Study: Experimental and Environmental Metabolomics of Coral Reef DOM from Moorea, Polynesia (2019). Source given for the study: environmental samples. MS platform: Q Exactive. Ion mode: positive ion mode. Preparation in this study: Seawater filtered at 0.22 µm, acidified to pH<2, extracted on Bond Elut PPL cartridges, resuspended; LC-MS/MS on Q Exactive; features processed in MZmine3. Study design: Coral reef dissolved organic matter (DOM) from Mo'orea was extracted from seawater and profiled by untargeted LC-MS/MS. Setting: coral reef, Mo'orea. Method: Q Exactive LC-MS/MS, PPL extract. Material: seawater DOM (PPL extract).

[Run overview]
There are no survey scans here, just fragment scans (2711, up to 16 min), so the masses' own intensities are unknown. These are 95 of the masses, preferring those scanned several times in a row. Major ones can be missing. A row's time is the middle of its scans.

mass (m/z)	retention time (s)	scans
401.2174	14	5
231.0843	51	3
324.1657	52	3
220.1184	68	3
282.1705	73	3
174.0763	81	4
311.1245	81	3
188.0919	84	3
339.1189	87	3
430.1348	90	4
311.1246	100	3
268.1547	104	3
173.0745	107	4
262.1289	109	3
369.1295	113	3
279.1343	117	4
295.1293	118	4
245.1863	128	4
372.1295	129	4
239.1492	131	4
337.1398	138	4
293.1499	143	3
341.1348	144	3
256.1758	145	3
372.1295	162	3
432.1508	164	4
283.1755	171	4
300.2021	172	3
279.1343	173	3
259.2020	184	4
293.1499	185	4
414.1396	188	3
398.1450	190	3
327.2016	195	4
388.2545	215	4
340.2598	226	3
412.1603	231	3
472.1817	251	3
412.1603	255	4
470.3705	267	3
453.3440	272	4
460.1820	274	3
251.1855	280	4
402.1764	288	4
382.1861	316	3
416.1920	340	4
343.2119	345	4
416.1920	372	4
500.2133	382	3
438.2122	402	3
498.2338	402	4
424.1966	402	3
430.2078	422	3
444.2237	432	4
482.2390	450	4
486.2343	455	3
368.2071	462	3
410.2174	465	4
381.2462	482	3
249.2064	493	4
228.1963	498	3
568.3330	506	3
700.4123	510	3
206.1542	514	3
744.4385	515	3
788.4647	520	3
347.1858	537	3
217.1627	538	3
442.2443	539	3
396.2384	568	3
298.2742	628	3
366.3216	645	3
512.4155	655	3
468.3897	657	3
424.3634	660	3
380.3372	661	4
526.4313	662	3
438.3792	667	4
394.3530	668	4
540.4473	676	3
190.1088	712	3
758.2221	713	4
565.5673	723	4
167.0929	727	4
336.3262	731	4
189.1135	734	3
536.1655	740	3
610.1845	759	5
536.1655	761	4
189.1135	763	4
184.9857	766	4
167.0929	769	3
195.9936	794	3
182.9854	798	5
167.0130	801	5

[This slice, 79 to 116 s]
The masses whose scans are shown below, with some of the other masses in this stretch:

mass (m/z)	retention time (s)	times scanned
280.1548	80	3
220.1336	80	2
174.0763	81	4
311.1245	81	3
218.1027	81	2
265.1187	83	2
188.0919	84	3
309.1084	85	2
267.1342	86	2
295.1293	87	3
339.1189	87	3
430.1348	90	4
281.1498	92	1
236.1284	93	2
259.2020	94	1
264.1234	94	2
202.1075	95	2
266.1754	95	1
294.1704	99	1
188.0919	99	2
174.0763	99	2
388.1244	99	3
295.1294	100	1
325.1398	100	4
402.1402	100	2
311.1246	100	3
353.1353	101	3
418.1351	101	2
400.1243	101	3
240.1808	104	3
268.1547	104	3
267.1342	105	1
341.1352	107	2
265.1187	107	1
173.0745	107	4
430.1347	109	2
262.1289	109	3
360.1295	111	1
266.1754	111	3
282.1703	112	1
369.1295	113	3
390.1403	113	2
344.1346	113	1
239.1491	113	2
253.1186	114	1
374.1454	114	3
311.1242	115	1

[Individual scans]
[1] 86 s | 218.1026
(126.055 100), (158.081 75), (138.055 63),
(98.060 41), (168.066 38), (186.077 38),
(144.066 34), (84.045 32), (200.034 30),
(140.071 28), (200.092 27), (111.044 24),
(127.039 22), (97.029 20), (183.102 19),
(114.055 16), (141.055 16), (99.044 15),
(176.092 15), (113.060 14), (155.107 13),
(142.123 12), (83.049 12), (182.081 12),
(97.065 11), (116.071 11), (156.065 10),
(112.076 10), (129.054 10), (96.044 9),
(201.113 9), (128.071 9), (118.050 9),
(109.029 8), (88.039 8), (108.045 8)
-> Composition C9H16NO5+; not identified further.
Peak formulas, by exact mass: 83.049 C5H7O+; 84.045 C4H6NO+; 88.039 C3H6NO2+; 96.044 C5H6NO+; 97.029 C5H5O2+; 97.065 C6H9O+; 98.060 C5H8NO+; 99.044 C5H7O2+; 108.045 C6H6NO+; 109.029 C6H5O2+; 111.044 C6H7O2+; 112.076 C6H10NO+; 113.060 C6H9O2+; 114.055 C5H8NO2+; 116.071 C5H10NO2+; 118.050 C4H8NO3+; 126.055 C6H8NO2+ (loss of C3H8O3); 127.039 C6H7O3+ (loss of C3H9NO2); 128.071 C6H10NO2+ (loss of C3H6O3); 129.054 C6H9O3+ (loss of C3H7NO2); 138.055 C7H8NO2+; 140.071 C7H10NO2+ (loss of C2H6O3); 141.055 C7H9O3+ (loss of C2H7NO2); 144.066 C6H10NO3+ (loss of C3H6O2); 156.065 C7H10NO3+ (loss of C2H6O2); 158.081 C7H12NO3+ (loss of C2H4O2); 168.066 C8H10NO3+; 176.092 C7H14NO4+ (loss of C2H2O); 182.081 C9H12NO3+ (loss of 2 H2O); 186.077 C8H12NO4+ (loss of CH4O); 200.092 C9H14NO4+ (loss of H2O)

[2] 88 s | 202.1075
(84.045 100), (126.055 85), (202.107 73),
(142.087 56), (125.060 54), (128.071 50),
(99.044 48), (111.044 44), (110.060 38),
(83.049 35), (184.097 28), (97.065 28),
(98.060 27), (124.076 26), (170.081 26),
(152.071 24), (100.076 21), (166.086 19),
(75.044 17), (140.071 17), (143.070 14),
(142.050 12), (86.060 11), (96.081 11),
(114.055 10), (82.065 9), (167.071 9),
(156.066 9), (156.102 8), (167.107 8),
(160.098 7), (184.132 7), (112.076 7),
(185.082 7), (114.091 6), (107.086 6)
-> Composition C9H16NO4+; not identified further.
Peak formulas, by exact mass: 75.044 C3H7O2+; 82.065 C5H8N+; 83.049 C5H7O+; 84.045 C4H6NO+; 86.060 C4H8NO+; 96.081 C6H10N+; 97.065 C6H9O+; 98.060 C5H8NO+; 99.044 C5H7O2+; 100.076 C5H10NO+; 107.086 C8H11+ (loss of CH5NO4); 110.060 C6H8NO+ (loss of C3H8O3); 111.044 C6H7O2+ (loss of C3H9NO2); 112.076 C6H10NO+ (loss of C3H6O3); 114.055 C5H8NO2+ (loss of C4H8O2); 114.091 C6H12NO+ (loss of C3H4O3); 124.076 C7H10NO+ (loss of C2H6O3); 125.060 C7H9O2+ (loss of C2H7NO2); 126.055 C6H8NO2+ (loss of C3H8O2); 128.071 C6H10NO2+ (loss of C3H6O2); 140.071 C7H10NO2+ (loss of C2H6O2); 142.050 C6H8NO3+ (loss of C3H8O); 142.087 C7H12NO2+ (loss of C2H4O2); 143.070 C7H11O3+ (loss of C2H5NO); 152.071 C8H10NO2+; 156.066 C7H10NO3+ (loss of C2H6O); 156.102 C8H14NO2+ (loss of CH2O2); 160.098 C7H14NO3+ (loss of C2H2O); 166.086 C9H12NO2+ (loss of 2 H2O); 167.071 C9H11O3+ (loss of H2O + NH3); 170.081 C8H12NO3+ (loss of CH4O); 184.097 C9H14NO3+ (loss of H2O); 185.082 C9H13O4+ (loss of NH3); 202.107 precursor

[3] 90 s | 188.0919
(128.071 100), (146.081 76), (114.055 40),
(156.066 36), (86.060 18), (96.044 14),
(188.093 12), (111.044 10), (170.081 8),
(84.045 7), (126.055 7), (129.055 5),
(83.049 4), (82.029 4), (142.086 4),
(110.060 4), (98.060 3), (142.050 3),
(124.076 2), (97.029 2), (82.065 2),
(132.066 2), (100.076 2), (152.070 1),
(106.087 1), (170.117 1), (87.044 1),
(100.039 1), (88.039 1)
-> Composition C8H14NO4+; not identified further.
Peak formulas, by exact mass: 83.049 C5H7O+; 84.045 C4H6NO+; 86.060 C4H8NO+; 96.044 C5H6NO+ (loss of C3H8O3); 111.044 C6H7O2+ (loss of C2H7NO2); 114.055 C5H8NO2+ (loss of C3H6O2); 126.055 C6H8NO2+ (loss of C2H6O2); 128.071 C6H10NO2+ (loss of C2H4O2); 129.055 C6H9O3+ (loss of C2H5NO); 146.081 C6H12NO3+ (loss of C2H2O); 156.066 C7H10NO3+ (loss of CH4O); 170.081 C8H12NO3+ (loss of H2O); 188.093 precursor

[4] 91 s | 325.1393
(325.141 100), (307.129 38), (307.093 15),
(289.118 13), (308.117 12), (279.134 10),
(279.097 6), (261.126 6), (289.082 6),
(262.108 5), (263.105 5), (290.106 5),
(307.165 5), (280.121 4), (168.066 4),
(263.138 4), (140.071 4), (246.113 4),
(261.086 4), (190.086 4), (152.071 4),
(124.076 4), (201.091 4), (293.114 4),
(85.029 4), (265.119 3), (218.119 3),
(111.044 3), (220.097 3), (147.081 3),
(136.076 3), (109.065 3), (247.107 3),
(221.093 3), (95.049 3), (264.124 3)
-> Composition C15H21N2O6+; not identified further.
Peak formulas, by exact mass: 85.029 C4H5O2+; 95.049 C6H7O+; 109.065 C7H9O+; 111.044 C6H7O2+; 124.076 C7H10NO+; 136.076 C8H10NO+; 140.071 C7H10NO2+; 147.081 C10H11O+; 152.071 C8H10NO2+; 168.066 C8H10NO3+; 190.086 C11H12NO2+; 201.091 C13H13O2+; 218.119 C13H16NO2+; 220.097 C12H14NO3+; 221.093 C11H13N2O3+; 246.113 C14H16NO3+ (loss of CH5NO3); 262.108 C14H16NO4+ (loss of CH5NO2); 264.124 C14H18NO4+ (loss of CH3NO2); 265.119 C13H17N2O4+ (loss of C2H4O2); 279.097 C13H15N2O5+ (loss of C2H6O); 279.134 C14H19N2O4+ (loss of CH2O2); 289.118 C15H17N2O4+ (loss of 2 H2O); 293.114 C14H17N2O5+ (loss of CH4O); 307.129 C15H19N2O5+ (loss of H2O); 325.141 precursor

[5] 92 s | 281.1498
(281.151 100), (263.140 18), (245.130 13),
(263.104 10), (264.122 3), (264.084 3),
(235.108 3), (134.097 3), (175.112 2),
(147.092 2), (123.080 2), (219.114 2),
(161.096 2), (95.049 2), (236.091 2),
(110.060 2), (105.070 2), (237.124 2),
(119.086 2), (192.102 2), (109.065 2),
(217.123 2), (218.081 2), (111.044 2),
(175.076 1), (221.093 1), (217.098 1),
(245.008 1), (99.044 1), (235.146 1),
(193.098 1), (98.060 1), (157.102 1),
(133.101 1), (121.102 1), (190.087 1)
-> Composition C14H21N2O4+; not identified further.
Peak formulas, by exact mass: 95.049 C6H7O+; 98.060 C5H8NO+; 99.044 C5H7O2+; 105.070 C8H9+; 109.065 C7H9O+; 110.060 C6H8NO+; 111.044 C6H7O2+; 119.086 C9H11+; 121.102 C9H13+; 123.080 C8H11O+; 133.101 C10H13+; 134.097 C9H12N+; 147.092 C9H11N2+; 157.102 C12H13+; 161.096 C11H13O+; 175.076 C11H11O2+; 175.112 C12H15O+; 190.087 C11H12NO2+ (loss of C3H9NO2); 192.102 C11H14NO2+ (loss of C3H7NO2); 193.098 C10H13N2O2+ (loss of C4H8O2); 217.098 C12H13N2O2+; 218.081 C12H12NO3+; 219.114 C12H15N2O2+ (loss of C2H6O2); 221.093 C11H13N2O3+ (loss of C3H8O); 235.108 C12H15N2O3+ (loss of C2H6O); 237.124 C12H17N2O3+ (loss of C2H4O); 245.130 C14H17N2O2+ (loss of 2 H2O); 263.140 C14H19N2O3+ (loss of H2O); 281.151 precursor

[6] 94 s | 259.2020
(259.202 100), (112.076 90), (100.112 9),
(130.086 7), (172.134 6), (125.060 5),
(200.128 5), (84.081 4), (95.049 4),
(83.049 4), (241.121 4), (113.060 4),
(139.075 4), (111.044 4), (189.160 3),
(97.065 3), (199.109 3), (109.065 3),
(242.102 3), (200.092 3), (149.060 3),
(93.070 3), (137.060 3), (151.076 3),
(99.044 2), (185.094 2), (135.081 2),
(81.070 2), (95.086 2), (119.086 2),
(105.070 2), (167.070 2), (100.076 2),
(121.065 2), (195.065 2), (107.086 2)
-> Composition C13H27N2O3+; not identified further.
Peak formulas, by exact mass: 83.049 C5H7O+; 84.081 C5H10N+; 95.049 C6H7O+; 100.112 C6H14N+; 112.076 C6H10NO+; 113.060 C6H9O2+; 125.060 C7H9O2+; 130.086 C6H12NO2+; 172.134 C9H18NO2+ (loss of C4H9NO); 200.128 C10H18NO3+ (loss of C3H9N); 259.202 precursor

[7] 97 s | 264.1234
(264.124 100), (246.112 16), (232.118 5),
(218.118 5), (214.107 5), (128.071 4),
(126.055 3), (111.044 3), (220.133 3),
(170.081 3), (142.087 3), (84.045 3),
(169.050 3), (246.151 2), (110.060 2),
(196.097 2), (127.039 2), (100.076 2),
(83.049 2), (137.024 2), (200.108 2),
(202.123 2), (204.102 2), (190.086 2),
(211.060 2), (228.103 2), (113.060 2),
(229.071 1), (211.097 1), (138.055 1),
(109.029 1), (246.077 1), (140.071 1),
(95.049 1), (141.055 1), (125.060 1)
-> Composition C14H18NO4+; not identified further.
Peak formulas, by exact mass: 83.049 C5H7O+; 84.045 C4H6NO+; 95.049 C6H7O+; 100.076 C5H10NO+; 109.029 C6H5O2+; 110.060 C6H8NO+; 111.044 C6H7O2+; 113.060 C6H9O2+; 125.060 C7H9O2+; 126.055 C6H8NO2+; 127.039 C6H7O3+; 128.071 C6H10NO2+; 137.024 C7H5O3+; 138.055 C7H8NO2+; 140.071 C7H10NO2+; 141.055 C7H9O3+; 142.087 C7H12NO2+; 169.050 C8H9O4+ (loss of C6H9N); 170.081 C8H12NO3+ (loss of C6H6O); 190.086 C11H12NO2+ (loss of C3H6O2); 196.097 C10H14NO3+ (loss of C4H4O); 200.108 C13H14NO+ (loss of CH2O2 + H2O); 202.123 C13H16NO+ (loss of CH2O3); 204.102 C12H14NO2+ (loss of C2H4O2); 211.097 C11H15O4+ (loss of C3H3N); 214.107 C10H16NO4+ (loss of C4H2); 218.118 C13H16NO2+ (loss of CH2O2); 220.133 C13H18NO2+ (loss of CO2); 246.112 C14H16NO3+ (loss of H2O); 264.124 precursor

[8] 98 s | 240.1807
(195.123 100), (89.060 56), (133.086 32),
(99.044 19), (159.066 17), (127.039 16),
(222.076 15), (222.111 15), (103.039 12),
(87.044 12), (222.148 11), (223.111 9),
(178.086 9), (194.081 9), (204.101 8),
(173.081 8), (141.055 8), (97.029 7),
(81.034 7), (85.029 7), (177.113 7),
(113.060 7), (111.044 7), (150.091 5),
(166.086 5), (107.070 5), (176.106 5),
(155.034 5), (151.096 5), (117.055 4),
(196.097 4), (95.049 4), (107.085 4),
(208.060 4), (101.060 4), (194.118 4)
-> Likely formula C10H22O5 ([M+NH4]+, ion C10H26NO5+).
Peak formulas, by exact mass: 81.034 C5H5O+; 85.029 C4H5O2+; 87.044 C4H7O2+; 89.060 C4H9O2+; 95.049 C6H7O+; 97.029 C5H5O2+; 99.044 C5H7O2+; 103.039 C4H7O3+; 107.070 C4H11O3+; 111.044 C6H7O2+; 113.060 C6H9O2+; 117.055 C5H9O3+; 151.096 C6H15O4+ (loss of C4H11NO); 177.113 C8H17O4+; 195.123 C8H19O5+ (loss of C2H7N)

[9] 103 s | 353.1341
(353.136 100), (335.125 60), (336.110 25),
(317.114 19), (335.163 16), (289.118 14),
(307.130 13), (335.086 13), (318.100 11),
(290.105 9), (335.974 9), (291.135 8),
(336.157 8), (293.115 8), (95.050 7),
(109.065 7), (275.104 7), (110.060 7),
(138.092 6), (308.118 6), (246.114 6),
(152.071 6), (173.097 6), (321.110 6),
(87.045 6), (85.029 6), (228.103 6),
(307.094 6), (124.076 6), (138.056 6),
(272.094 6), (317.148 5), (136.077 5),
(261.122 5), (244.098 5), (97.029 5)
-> Composition C16H21N2O7+; not identified further.
Peak formulas, by exact mass: 85.029 C4H5O2+; 87.045 C4H7O2+; 95.050 C6H7O+; 97.029 C5H5O2+; 109.065 C7H9O+; 110.060 C6H8NO+; 124.076 C7H10NO+; 136.077 C8H10NO+; 138.056 C7H8NO2+; 138.092 C8H12NO+; 152.071 C8H10NO2+; 173.097 C12H13O+; 246.114 C14H16NO3+; 289.118 C15H17N2O4+ (loss of CH2O2 + H2O); 291.135 C15H19N2O4+ (loss of CH2O3); 293.115 C14H17N2O5+ (loss of C2H4O2); 307.094 C14H15N2O6+ (loss of C2H6O); 307.130 C15H19N2O5+ (loss of CH2O2); 317.114 C16H17N2O5+ (loss of 2 H2O); 335.125 C16H19N2O6+ (loss of H2O); 353.136 precursor

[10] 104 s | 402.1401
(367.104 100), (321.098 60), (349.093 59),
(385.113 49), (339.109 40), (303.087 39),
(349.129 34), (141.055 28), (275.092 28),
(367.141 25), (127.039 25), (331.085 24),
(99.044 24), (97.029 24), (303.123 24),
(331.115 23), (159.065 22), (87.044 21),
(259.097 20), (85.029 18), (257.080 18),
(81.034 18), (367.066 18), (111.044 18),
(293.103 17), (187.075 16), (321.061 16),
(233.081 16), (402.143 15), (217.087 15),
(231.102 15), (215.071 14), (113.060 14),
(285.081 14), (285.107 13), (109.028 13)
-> Likely formula C17H20O10 ([M+NH4]+, ion C17H24NO10+).
Peak formulas, by exact mass: 81.034 C5H5O+; 85.029 C4H5O2+; 87.044 C4H7O2+; 97.029 C5H5O2+; 99.044 C5H7O2+; 109.028 C6H5O2+; 111.044 C6H7O2+; 113.060 C6H9O2+; 127.039 C6H7O3+; 141.055 C7H9O3+; 159.065 C7H11O4+; 187.075 C12H11O2+; 215.071 C13H11O3+; 217.087 C13H13O3+; 231.102 C14H15O3+; 233.081 C13H13O4+; 257.080 C15H13O4+; 259.097 C15H15O4+; 275.092 C15H15O5+; 293.103 C15H17O6+; 303.087 C16H15O6+; 321.061 C15H13O8+; 321.098 C16H17O7+; 339.109 C16H19O8+ (loss of CH5NO2); 349.093 C17H17O8+ (loss of 2 H2O + NH3); 367.104 C17H19O9+ (loss of H2O + NH3); 385.113 C17H21O10+ (loss of NH3); 402.143 precursor

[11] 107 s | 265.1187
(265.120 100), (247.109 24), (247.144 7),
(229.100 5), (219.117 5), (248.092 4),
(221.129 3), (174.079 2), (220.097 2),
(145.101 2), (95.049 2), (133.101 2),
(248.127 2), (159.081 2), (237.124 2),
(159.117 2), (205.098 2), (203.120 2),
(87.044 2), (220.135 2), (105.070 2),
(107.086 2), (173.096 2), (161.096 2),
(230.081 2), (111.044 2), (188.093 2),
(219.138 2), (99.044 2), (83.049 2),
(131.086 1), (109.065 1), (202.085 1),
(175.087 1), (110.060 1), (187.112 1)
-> Composition C13H17N2O4+; not identified further.
Peak formulas, by exact mass: 83.049 C5H7O+; 87.044 C4H7O2+; 95.049 C6H7O+; 99.044 C5H7O2+; 105.070 C8H9+; 107.086 C8H11+; 109.065 C7H9O+; 110.060 C6H8NO+; 111.044 C6H7O2+; 131.086 C10H11+; 133.101 C10H13+; 145.101 C11H13+; 159.081 C11H11O+; 159.117 C12H15+; 161.096 C11H13O+; 173.096 C12H13O+ (loss of CH4N2O3); 174.079 C10H10N2O+•; 175.087 C10H11N2O+ (loss of C3H6O3); 188.093 C8H14NO4+ (loss of C5H3N); 205.098 C11H13N2O2+ (loss of C2H4O2); 220.097 C12H14NO3+ (loss of CH3NO); 221.129 C12H17N2O2+ (loss of CO2); 230.081 C13H12NO3+ (loss of H2O + NH3); 237.124 C12H17N2O3+ (loss of CO); 247.109 C13H15N2O3+ (loss of H2O); 248.092 C13H14NO4+ (loss of NH3); 265.120 precursor

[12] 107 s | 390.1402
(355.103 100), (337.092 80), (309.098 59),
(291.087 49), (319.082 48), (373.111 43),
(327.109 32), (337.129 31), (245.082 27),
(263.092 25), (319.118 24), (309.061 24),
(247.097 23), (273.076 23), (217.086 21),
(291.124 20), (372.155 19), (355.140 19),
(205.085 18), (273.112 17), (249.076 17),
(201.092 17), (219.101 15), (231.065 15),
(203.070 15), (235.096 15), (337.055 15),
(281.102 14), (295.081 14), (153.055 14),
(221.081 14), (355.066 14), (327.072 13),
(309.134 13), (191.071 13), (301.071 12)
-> Likely formula C16H20O10 ([M+NH4]+, ion C16H24NO10+).
Peak formulas, by exact mass: 153.055 C8H9O3+; 191.071 C11H11O3+; 201.092 C13H13O2+; 203.070 C12H11O3+; 217.086 C13H13O3+; 221.081 C12H13O4+; 231.065 C13H11O4+; 235.096 C13H15O4+; 245.082 C14H13O4+; 247.097 C14H15O4+; 249.076 C13H13O5+; 263.092 C14H15O5+; 273.076 C15H13O5+; 281.102 C14H17O6+; 291.087 C15H15O6+; 295.081 C14H15O7+; 301.071 C16H13O6+; 309.061 C14H13O8+; 309.098 C15H17O7+; 319.082 C16H15O7+; 327.072 C14H15O9+; 327.109 C15H19O8+ (loss of CH5NO2); 337.092 C16H17O8+ (loss of 2 H2O + NH3); 355.103 C16H19O9+ (loss of H2O + NH3)

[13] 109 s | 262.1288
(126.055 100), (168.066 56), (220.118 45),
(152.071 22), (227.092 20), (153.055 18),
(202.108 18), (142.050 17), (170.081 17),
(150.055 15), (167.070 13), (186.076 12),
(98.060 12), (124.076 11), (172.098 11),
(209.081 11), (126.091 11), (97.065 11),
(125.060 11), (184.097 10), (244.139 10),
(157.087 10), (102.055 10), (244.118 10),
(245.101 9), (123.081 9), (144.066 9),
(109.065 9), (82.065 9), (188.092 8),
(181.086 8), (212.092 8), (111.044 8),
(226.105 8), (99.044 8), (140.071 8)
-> Composition C11H20NO6+; not identified further.
Peak formulas, by exact mass: 82.065 C5H8N+; 97.065 C6H9O+; 98.060 C5H8NO+; 99.044 C5H7O2+; 102.055 C4H8NO2+; 109.065 C7H9O+; 111.044 C6H7O2+; 123.081 C8H11O+; 124.076 C7H10NO+; 125.060 C7H9O2+; 126.055 C6H8NO2+; 126.091 C7H12NO+; 140.071 C7H10NO2+; 142.050 C6H8NO3+; 144.066 C6H10NO3+; 150.055 C8H8NO2+; 152.071 C8H10NO2+; 153.055 C8H9O3+; 157.087 C8H13O3+; 167.070 C9H11O3+; 168.066 C8H10NO3+; 170.081 C8H12NO3+ (loss of C3H8O3); 172.098 C8H14NO3+ (loss of C3H6O3); 181.086 C10H13O3+; 184.097 C9H14NO3+ (loss of C2H6O3); 186.076 C8H12NO4+ (loss of C3H8O2); 188.092 C8H14NO4+ (loss of C3H6O2); 202.108 C9H16NO4+ (loss of C2H4O2); 209.081 C11H13O4+ (loss of 2 H2O + NH3); 212.092 C10H14NO4+; 220.118 C9H18NO5+ (loss of C2H2O); 227.092 C11H15O5+ (loss of H2O + NH3); 244.118 C11H18NO5+ (loss of H2O)

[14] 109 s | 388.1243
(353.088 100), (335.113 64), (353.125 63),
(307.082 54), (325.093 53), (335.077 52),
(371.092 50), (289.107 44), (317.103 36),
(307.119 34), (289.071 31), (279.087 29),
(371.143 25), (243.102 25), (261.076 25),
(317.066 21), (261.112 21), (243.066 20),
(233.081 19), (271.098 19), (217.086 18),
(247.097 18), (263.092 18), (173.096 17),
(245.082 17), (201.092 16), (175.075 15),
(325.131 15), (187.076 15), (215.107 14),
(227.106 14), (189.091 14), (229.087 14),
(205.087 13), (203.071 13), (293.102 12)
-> Likely formula C16H18O10 ([M+NH4]+, ion C16H22NO10+).
Peak formulas, by exact mass: 173.096 C12H13O+; 175.075 C11H11O2+; 187.076 C12H11O2+; 189.091 C12H13O2+; 201.092 C13H13O2+; 203.071 C12H11O3+; 205.087 C12H13O3+; 215.107 C14H15O2+; 217.086 C13H13O3+; 227.106 C15H15O2+; 229.087 C14H13O3+; 233.081 C13H13O4+; 243.066 C14H11O4+; 243.102 C15H15O3+; 245.082 C14H13O4+; 247.097 C14H15O4+; 261.076 C14H13O5+; 261.112 C15H17O4+; 263.092 C14H15O5+; 279.087 C14H15O6+; 289.071 C15H13O6+; 293.102 C15H17O6+ (loss of CH5NO4); 307.082 C15H15O7+; 317.066 C16H13O7+; 325.093 C15H17O8+ (loss of CH5NO2); 335.077 C16H15O8+ (loss of 2 H2O + NH3); 353.088 C16H17O9+ (loss of H2O + NH3)

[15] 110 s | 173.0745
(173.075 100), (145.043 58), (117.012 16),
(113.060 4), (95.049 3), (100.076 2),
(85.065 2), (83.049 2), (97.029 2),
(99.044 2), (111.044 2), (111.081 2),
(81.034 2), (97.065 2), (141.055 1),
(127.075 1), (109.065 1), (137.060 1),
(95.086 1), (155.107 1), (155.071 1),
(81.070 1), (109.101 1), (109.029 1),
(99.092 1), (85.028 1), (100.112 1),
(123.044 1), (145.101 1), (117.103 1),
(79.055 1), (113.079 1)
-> Likely formula C7H12N2OS ([M+H]+, ion C7H13N2OS+).
Peak formulas, by exact mass: 85.065 C5H9O+ (loss of C2H4N2S); 95.049 C6H7O+ (loss of CH6N2S); 100.076 C5H10NO+ (loss of C2H3NS); 117.012 C3H5N2OS+ (loss of C4H8); 145.043 C5H9N2OS+ (loss of C2H4); 173.075 precursor

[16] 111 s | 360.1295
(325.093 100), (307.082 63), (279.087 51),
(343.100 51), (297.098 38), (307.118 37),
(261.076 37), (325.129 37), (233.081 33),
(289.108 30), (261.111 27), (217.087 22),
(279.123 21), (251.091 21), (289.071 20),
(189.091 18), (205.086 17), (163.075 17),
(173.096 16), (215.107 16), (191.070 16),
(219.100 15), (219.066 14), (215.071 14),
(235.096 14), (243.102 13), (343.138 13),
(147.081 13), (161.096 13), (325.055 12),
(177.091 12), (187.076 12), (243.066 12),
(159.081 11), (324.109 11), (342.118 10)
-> Composition C15H22NO9+; not identified further.
Peak formulas, by exact mass: 147.081 C10H11O+; 159.081 C11H11O+; 161.096 C11H13O+; 163.075 C10H11O2+; 173.096 C12H13O+; 177.091 C11H13O2+; 187.076 C12H11O2+; 189.091 C12H13O2+; 205.086 C12H13O3+; 215.071 C13H11O3+; 215.107 C14H15O2+; 217.087 C13H13O3+; 219.066 C12H11O4+; 233.081 C13H13O4+; 243.066 C14H11O4+; 251.091 C13H15O5+; 261.076 C14H13O5+; 279.087 C14H15O6+; 289.071 C15H13O6+; 297.098 C14H17O7+ (loss of CH5NO2); 307.082 C15H15O7+ (loss of 2 H2O + NH3); 324.109 C15H18NO7+ (loss of 2 H2O); 325.093 C15H17O8+ (loss of H2O + NH3); 342.118 C15H20NO8+ (loss of H2O)

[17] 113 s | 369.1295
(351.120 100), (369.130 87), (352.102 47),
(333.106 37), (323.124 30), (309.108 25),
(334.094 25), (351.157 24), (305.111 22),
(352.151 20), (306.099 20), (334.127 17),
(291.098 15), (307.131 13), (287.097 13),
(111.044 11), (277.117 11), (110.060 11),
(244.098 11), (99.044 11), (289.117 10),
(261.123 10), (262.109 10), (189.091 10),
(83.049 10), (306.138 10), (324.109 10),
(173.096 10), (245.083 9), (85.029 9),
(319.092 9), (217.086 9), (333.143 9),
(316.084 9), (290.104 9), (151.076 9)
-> Composition C16H21N2O8+; not identified further.
Peak formulas, by exact mass: 83.049 C5H7O+; 85.029 C4H5O2+; 99.044 C5H7O2+; 110.060 C6H8NO+; 111.044 C6H7O2+; 151.076 C9H11O2+; 173.096 C12H13O+; 189.091 C12H13O2+; 217.086 C13H13O3+; 244.098 C14H14NO3+; 261.123 C14H17N2O3+; 262.109 C14H16NO4+; 290.104 C15H16NO5+ (loss of CH5NO3); 291.098 C14H15N2O5+ (loss of C2H6O3); 305.111 C12H19NO8+•; 309.108 C14H17N2O6+ (loss of C2H4O2); 319.092 C15H15N2O6+; 323.124 C15H19N2O6+ (loss of CH2O2); 324.109 C15H18NO7+ (loss of CH3NO); 334.094 C16H16NO7+ (loss of H2O + NH3); 351.120 C16H19N2O7+ (loss of H2O); 352.102 C16H18NO8+ (loss of NH3); 369.130 precursor

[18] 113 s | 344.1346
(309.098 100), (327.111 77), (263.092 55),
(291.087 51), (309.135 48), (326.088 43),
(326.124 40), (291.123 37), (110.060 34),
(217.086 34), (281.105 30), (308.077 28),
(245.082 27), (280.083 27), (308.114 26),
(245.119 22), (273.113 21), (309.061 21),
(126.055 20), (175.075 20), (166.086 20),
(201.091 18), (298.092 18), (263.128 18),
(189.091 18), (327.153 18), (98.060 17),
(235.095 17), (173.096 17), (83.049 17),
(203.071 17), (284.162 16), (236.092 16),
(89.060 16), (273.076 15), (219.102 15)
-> Composition C15H22NO8+; not identified further.
Peak formulas, by exact mass: 83.049 C5H7O+; 89.060 C4H9O2+; 166.086 C9H12NO2+; 173.096 C12H13O+; 175.075 C11H11O2+; 189.091 C12H13O2+; 201.091 C13H13O2+; 203.071 C12H11O3+; 217.086 C13H13O3+; 219.102 C13H15O3+; 236.092 C12H14NO4+; 245.082 C14H13O4+; 263.092 C14H15O5+; 273.076 C15H13O5+; 280.083 C13H14NO6+; 291.087 C15H15O6+ (loss of 2 H2O + NH3); 298.092 C13H16NO7+ (loss of C2H6O); 308.114 C15H18NO6+ (loss of 2 H2O); 309.098 C15H17O7+ (loss of H2O + NH3); 326.124 C15H20NO7+ (loss of H2O)

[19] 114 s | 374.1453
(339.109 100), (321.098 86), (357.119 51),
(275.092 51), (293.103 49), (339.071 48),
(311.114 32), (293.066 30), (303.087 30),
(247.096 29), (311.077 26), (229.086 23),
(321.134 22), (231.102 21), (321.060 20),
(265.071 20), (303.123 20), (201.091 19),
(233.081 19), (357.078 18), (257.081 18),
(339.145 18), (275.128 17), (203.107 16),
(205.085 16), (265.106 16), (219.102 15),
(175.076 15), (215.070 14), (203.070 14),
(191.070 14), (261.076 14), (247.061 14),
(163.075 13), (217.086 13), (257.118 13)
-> Likely formula C16H20O9 ([M+NH4]+, ion C16H24NO9+).
Peak formulas, by exact mass: 163.075 C10H11O2+; 175.076 C11H11O2+; 191.070 C11H11O3+; 201.091 C13H13O2+; 203.070 C12H11O3+; 203.107 C13H15O2+; 215.070 C13H11O3+; 217.086 C13H13O3+; 219.102 C13H15O3+; 229.086 C14H13O3+; 231.102 C14H15O3+; 233.081 C13H13O4+; 247.061 C13H11O5+; 247.096 C14H15O4+; 257.081 C15H13O4+; 261.076 C14H13O5+; 265.071 C13H13O6+; 275.092 C15H15O5+; 293.066 C14H13O7+; 293.103 C15H17O6+; 303.087 C16H15O6+; 311.077 C14H15O8+; 311.114 C15H19O7+ (loss of CH5NO2); 321.098 C16H17O7+ (loss of 2 H2O + NH3); 339.109 C16H19O8+ (loss of H2O + NH3); 357.119 C16H21O9+ (loss of NH3)

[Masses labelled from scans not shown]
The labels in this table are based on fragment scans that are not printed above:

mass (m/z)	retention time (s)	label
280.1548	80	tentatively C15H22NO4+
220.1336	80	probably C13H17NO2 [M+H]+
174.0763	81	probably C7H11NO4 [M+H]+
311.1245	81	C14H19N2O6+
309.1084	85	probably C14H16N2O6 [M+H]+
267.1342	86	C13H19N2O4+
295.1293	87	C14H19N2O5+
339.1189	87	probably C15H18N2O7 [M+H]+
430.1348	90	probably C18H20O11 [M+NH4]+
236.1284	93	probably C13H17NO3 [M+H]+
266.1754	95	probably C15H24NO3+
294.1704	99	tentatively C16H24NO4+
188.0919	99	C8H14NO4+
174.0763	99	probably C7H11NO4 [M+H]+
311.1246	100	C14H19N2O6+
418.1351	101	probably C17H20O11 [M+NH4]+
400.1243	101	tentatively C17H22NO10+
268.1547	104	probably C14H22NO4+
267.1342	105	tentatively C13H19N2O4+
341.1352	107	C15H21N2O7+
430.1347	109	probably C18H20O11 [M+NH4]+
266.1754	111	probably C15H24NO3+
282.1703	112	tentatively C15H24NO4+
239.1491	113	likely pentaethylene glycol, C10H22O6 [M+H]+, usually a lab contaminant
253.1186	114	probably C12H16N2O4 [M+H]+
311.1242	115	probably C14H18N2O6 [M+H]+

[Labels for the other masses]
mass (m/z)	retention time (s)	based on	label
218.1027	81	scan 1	C9H16NO5+
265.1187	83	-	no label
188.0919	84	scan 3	C8H14NO4+
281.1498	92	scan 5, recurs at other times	C14H21N2O4+ (perhaps background, or a peak's tail)
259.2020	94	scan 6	C13H27N2O3+
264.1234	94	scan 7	C14H18NO4+
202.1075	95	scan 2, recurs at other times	C9H16NO4+ (perhaps background, or a peak's tail)
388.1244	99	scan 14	probably C16H18O10 [M+NH4]+
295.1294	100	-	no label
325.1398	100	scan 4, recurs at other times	C15H21N2O6+ (perhaps background, or a peak's tail)
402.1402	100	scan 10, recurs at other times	probably C17H20O10 [M+NH4]+ (perhaps background, or a peak's tail)
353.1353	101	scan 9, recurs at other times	C16H21N2O7+ (perhaps background, or a peak's tail)
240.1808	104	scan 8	probably C10H22O5 [M+NH4]+
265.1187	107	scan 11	C13H17N2O4+
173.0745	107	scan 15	probably C7H12N2OS [M+H]+
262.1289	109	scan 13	C11H20NO6+
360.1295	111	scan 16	C15H22NO9+
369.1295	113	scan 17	C16H21N2O8+
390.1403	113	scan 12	probably C16H20O10 [M+NH4]+
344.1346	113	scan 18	C15H22NO8+
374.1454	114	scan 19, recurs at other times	probably C16H20O9 [M+NH4]+ (perhaps background, or a peak's tail)